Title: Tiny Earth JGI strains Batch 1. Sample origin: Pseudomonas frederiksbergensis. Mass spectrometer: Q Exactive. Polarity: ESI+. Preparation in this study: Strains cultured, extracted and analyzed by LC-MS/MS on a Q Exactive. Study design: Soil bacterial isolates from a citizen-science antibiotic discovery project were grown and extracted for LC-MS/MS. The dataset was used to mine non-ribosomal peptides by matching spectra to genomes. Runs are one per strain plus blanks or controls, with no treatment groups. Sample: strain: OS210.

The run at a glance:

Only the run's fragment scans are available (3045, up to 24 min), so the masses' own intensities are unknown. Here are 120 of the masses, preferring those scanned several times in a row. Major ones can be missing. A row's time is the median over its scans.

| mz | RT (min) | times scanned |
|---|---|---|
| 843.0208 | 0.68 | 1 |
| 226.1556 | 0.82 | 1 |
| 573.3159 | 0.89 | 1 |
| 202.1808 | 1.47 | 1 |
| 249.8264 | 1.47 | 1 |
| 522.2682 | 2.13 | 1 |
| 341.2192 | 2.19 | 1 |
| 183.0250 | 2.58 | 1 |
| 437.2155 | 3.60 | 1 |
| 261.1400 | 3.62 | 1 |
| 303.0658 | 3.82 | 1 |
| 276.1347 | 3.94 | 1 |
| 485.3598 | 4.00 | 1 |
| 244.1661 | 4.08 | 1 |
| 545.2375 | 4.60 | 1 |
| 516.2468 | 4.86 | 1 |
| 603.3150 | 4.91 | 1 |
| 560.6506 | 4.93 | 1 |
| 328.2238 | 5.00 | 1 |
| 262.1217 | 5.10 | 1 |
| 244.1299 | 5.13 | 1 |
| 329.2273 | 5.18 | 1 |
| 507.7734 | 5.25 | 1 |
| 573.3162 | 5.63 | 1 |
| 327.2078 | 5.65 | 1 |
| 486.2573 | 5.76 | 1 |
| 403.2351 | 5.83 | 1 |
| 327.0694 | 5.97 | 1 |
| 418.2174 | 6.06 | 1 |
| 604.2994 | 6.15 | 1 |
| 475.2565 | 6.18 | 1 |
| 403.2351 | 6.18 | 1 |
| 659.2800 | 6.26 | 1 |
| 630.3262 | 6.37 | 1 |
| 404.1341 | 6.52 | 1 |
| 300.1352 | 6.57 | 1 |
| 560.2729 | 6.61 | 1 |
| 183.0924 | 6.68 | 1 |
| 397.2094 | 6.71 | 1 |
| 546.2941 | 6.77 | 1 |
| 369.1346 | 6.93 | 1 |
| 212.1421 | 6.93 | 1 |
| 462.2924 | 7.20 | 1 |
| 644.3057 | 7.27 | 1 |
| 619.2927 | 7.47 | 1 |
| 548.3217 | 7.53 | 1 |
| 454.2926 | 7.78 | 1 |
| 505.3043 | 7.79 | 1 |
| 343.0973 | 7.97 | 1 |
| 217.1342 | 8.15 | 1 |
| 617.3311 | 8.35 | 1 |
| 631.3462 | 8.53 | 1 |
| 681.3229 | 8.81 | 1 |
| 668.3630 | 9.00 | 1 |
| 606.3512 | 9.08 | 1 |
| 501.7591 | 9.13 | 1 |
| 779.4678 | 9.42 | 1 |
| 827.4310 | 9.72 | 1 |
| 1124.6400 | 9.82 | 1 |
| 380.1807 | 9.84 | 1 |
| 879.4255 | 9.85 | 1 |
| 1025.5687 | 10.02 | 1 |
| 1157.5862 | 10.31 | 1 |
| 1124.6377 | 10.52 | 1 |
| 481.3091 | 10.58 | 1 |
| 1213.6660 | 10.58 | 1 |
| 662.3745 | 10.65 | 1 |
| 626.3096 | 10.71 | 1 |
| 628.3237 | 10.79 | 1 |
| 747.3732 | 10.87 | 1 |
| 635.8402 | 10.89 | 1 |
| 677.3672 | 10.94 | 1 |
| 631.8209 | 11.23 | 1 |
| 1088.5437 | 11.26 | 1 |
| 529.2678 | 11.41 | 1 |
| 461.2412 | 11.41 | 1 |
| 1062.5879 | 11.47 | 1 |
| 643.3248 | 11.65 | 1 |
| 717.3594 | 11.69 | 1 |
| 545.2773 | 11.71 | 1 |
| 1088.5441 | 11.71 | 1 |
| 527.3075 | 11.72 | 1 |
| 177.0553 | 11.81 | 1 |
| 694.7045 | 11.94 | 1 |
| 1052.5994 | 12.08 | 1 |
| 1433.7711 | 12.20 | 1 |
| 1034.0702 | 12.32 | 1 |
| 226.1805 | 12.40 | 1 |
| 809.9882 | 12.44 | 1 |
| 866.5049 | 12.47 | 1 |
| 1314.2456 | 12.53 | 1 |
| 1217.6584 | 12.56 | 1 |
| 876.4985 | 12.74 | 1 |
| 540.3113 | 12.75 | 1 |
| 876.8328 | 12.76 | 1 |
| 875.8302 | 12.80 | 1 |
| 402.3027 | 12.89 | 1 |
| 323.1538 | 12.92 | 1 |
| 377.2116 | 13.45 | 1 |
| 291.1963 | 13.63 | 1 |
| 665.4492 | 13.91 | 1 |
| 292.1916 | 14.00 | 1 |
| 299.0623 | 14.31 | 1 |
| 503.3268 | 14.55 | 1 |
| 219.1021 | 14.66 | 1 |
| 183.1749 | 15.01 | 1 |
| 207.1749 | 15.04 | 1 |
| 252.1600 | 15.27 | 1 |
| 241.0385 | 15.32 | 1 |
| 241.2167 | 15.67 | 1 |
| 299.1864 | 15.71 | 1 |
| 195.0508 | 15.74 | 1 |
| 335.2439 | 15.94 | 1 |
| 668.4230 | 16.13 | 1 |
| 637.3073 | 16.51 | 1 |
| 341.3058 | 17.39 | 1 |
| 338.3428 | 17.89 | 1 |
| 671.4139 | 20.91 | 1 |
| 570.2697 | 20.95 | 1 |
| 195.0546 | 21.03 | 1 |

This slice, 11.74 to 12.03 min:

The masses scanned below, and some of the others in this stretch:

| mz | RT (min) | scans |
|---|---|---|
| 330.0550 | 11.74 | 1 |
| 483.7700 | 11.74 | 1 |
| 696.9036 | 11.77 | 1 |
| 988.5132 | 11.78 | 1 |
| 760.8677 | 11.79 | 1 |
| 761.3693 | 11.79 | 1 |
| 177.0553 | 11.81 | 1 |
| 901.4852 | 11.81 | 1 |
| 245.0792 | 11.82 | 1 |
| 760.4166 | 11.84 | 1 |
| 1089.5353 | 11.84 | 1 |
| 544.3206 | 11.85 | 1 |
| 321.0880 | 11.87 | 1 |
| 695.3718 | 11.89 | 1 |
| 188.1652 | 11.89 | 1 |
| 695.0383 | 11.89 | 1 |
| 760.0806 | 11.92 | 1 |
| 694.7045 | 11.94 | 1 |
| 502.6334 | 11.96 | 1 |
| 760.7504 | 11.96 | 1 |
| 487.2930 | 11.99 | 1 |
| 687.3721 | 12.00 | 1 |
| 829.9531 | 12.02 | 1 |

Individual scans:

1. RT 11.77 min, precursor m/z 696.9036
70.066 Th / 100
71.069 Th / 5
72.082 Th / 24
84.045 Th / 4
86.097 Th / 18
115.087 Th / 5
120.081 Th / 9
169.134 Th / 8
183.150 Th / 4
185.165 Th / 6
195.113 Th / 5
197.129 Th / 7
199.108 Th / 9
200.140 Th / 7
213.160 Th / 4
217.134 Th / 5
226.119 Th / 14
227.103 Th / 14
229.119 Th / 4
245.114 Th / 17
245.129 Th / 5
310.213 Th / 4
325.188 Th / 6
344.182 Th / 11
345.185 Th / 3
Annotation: By mass alone: 169.134 C9H17N2O+, 120.081 C8H10N+, 86.097 C5H12N+. Often a marker: 86.097 (leucine or isoleucine immonium); isomers are possible.

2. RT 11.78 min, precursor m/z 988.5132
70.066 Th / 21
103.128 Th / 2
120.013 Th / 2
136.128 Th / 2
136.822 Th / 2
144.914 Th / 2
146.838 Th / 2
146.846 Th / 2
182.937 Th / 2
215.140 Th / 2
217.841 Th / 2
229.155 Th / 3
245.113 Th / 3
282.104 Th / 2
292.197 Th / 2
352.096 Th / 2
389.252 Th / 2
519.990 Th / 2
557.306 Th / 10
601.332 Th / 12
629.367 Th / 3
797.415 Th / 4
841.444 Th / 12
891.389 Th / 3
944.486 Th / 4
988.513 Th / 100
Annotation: Tentative composition C48H71N9NaO12+. Another ion of the same compound would help confirm this. Estimated probability 0.74.

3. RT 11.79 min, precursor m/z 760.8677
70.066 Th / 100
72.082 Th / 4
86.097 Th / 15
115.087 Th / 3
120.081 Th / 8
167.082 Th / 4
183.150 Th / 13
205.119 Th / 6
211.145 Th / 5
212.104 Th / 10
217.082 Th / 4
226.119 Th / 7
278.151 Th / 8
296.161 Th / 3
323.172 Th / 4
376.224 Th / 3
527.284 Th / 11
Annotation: By mass alone: 120.081 C8H10N+, 86.097 C5H12N+. Often a marker: 86.097 (leucine or isoleucine immonium); isomers are possible.

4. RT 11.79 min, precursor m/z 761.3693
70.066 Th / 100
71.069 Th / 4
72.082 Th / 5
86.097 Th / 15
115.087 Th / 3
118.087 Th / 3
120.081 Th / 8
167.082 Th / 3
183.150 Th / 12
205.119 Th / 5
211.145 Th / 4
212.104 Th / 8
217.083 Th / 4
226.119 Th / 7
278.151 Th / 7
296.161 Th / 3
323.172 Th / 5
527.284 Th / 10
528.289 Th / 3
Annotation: Tentative composition C31H53N8O14+. The call may need more than this one scan. Estimated probability 0.54.

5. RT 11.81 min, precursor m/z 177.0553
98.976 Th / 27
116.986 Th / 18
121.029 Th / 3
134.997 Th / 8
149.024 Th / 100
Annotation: [M+H-H2O]+ of C10H10O4; best candidate, uncertain: Monoethyl phthalate, CCOC(=O)c1ccccc1C(=O)O. Estimated probability 0.60.
Ranked candidates for C10H10O4 [M+H-H2O]+: 0.60 Monoethyl phthalate, CCOC(=O)c1ccccc1C(=O)O; 0.40 something else

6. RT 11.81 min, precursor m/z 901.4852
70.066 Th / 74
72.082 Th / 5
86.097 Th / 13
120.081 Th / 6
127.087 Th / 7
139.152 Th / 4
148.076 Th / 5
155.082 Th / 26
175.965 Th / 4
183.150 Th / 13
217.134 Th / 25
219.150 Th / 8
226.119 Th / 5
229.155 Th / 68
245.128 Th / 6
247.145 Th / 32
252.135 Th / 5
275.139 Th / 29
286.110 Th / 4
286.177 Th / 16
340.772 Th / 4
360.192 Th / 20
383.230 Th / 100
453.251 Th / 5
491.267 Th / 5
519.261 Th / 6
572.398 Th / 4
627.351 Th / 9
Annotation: Likely formula C47H64N8O10 ([M+H]+, ion C47H65N8O10+). Estimated probability 0.88. Likely class: Carboxylic acids and derivatives.

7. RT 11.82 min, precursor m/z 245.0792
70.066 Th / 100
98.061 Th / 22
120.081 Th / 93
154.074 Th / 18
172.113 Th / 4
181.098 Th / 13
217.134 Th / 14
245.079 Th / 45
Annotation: By mass alone: 98.061 C5H8NO+.

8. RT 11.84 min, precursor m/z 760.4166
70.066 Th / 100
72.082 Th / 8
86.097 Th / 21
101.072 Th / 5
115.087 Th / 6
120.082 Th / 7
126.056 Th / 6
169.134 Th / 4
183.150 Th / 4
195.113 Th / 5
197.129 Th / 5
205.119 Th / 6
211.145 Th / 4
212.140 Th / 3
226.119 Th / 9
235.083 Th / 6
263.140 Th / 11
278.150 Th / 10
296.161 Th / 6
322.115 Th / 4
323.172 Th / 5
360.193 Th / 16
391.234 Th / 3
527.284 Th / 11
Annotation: By mass alone: 126.056 C6H8NO2+, 120.082 C8H10N+, 115.087 C5H11N2O+, 101.072 C4H9N2O+, 86.097 C5H12N+. Often a marker: 86.097 (leucine or isoleucine immonium); isomers are possible.

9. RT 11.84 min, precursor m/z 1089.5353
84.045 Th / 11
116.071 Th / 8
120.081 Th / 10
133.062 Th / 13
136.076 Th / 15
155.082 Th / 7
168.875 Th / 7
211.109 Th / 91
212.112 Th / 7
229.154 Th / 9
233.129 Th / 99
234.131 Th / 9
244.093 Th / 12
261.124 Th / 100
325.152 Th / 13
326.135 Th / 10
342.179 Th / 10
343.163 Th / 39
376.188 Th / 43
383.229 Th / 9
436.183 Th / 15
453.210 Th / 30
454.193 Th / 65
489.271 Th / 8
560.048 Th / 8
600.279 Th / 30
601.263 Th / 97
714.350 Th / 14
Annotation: By mass alone: 155.082 C7H11N2O2+, 136.076 C8H10NO+, 120.081 C8H10N+, 116.071 C5H10NO2+, 84.045 C4H6NO+.

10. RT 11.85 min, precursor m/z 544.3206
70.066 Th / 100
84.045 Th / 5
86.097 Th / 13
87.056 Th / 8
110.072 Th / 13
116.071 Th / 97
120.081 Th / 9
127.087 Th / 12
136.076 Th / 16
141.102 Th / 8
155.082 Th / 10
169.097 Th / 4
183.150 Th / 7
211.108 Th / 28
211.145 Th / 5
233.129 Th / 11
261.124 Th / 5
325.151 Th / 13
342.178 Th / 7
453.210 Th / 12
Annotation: By mass alone: 136.076 C8H10NO+, 127.087 C6H11N2O+, 116.071 C5H10NO2+, 110.072 C5H8N3+, 86.097 C5H12N+. Often a marker: 136.076 (tyrosine immonium); isomers are possible.

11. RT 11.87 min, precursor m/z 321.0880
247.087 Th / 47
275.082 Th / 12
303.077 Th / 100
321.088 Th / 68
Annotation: Fragments: 303.077 C18H11N2O3+, 275.082 C17H11N2O2+, 247.087 C16H11N2O+. Likely formula C18H12N2O4 ([M+H]+, ion C18H13N2O4+). Estimated probability 0.96.

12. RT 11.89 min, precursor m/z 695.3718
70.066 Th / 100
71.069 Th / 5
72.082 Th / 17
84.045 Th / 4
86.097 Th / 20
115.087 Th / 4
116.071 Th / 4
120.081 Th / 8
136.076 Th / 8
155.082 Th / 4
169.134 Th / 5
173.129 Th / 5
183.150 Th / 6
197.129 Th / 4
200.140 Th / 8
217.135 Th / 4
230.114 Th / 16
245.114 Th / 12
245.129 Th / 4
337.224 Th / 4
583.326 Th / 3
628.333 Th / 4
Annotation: By mass alone: 136.076 C8H10NO+, 120.081 C8H10N+, 86.097 C5H12N+. Often a marker: 86.097 (leucine or isoleucine immonium); isomers are possible.

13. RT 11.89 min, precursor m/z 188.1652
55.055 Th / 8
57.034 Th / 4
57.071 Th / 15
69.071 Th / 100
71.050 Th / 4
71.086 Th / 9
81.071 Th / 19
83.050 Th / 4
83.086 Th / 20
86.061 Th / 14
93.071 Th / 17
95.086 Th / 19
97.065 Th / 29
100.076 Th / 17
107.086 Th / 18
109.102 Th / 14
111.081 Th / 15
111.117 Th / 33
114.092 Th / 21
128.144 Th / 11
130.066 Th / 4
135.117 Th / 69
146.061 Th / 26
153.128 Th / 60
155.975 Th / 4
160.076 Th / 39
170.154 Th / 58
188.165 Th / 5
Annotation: Peaks explained: 135.117 C10H15+, 69.071 C5H9+. Composition C10H22NO2+; not identified further. Estimated probability 1.00.

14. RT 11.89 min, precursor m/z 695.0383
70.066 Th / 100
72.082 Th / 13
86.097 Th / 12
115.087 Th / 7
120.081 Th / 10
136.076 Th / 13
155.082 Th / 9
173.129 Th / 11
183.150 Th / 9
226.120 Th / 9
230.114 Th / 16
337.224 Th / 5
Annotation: By mass alone: 173.129 C8H17N2O2+, 155.082 C7H11N2O2+, 136.076 C8H10NO+, 120.081 C8H10N+, 86.097 C5H12N+.

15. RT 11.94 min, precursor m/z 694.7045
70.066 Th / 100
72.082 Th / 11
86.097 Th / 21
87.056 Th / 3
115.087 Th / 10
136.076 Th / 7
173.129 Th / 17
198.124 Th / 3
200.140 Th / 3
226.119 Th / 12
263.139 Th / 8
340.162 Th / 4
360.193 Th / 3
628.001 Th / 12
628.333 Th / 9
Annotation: By mass alone: 173.129 C8H17N2O2+, 136.076 C8H10NO+, 115.087 C5H11N2O+, 86.097 C5H12N+. Often a marker: 86.097 (leucine or isoleucine immonium); isomers are possible.

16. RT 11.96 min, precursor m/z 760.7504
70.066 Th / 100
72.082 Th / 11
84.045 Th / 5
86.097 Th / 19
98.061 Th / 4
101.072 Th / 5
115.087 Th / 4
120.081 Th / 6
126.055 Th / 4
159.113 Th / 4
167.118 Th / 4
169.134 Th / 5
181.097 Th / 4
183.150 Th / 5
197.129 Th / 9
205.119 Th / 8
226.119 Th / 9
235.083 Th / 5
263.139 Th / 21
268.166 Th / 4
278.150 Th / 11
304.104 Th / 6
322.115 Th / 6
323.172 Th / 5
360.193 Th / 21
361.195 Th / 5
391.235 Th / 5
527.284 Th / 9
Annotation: By mass alone: 120.081 C8H10N+, 101.072 C4H9N2O+, 86.097 C5H12N+, 84.045 C4H6NO+. Often a marker: 86.097 (leucine or isoleucine immonium); isomers are possible.

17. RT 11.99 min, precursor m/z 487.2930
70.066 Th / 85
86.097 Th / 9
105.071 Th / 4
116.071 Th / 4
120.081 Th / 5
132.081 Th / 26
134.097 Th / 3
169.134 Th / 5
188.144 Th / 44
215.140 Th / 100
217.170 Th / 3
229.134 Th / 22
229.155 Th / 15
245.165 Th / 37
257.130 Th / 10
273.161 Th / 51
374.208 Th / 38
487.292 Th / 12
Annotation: Peaks explained: 273.161 C16H21N2O2+, 215.140 C10H19N2O3+, 70.066 C4H8N+. Likely formula C26H38N4O5 ([M+H]+, ion C26H39N4O5+). Estimated probability 0.76.

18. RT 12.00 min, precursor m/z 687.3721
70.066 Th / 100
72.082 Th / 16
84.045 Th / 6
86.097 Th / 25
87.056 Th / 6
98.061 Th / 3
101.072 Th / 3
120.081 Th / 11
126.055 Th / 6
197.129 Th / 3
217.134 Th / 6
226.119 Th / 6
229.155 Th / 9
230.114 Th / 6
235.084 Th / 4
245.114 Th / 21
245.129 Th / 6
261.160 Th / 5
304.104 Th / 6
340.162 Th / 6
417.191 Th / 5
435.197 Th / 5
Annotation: Peaks explained: 86.097 C5H12N+, 70.066 C4H8N+. Likely formula C34H50N6O9 ([M+H]+, ion C34H51N6O9+). Estimated probability 0.86.

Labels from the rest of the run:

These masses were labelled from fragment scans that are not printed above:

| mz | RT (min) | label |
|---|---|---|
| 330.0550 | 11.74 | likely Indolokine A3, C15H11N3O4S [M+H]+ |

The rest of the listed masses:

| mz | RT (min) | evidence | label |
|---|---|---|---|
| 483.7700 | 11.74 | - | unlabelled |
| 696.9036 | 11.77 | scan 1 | unlabelled |
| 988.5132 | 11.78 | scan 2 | tentatively C48H71N9NaO12+ |
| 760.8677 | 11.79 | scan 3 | unlabelled |
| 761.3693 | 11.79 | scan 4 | tentatively C31H53N8O14+ |
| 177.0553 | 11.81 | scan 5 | tentatively Monoethyl phthalate, C10H10O4 [M+H-H2O]+, usually a lab contaminant |
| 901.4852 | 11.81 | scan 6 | probably C47H64N8O10 [M+H]+ |
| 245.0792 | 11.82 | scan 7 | unlabelled |
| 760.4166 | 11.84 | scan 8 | unlabelled |
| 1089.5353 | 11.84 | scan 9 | unlabelled |
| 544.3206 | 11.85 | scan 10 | unlabelled |
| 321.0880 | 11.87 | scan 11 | probably C18H12N2O4 [M+H]+ |
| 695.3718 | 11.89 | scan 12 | unlabelled |
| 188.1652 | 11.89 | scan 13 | C10H22NO2+ |
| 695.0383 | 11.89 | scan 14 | unlabelled |
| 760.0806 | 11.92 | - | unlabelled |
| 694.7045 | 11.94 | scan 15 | unlabelled |
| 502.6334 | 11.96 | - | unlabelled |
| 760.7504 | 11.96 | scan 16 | unlabelled |
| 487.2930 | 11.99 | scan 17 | probably C26H38N4O5 [M+H]+ |
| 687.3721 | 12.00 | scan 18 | probably C34H50N6O9 [M+H]+ |
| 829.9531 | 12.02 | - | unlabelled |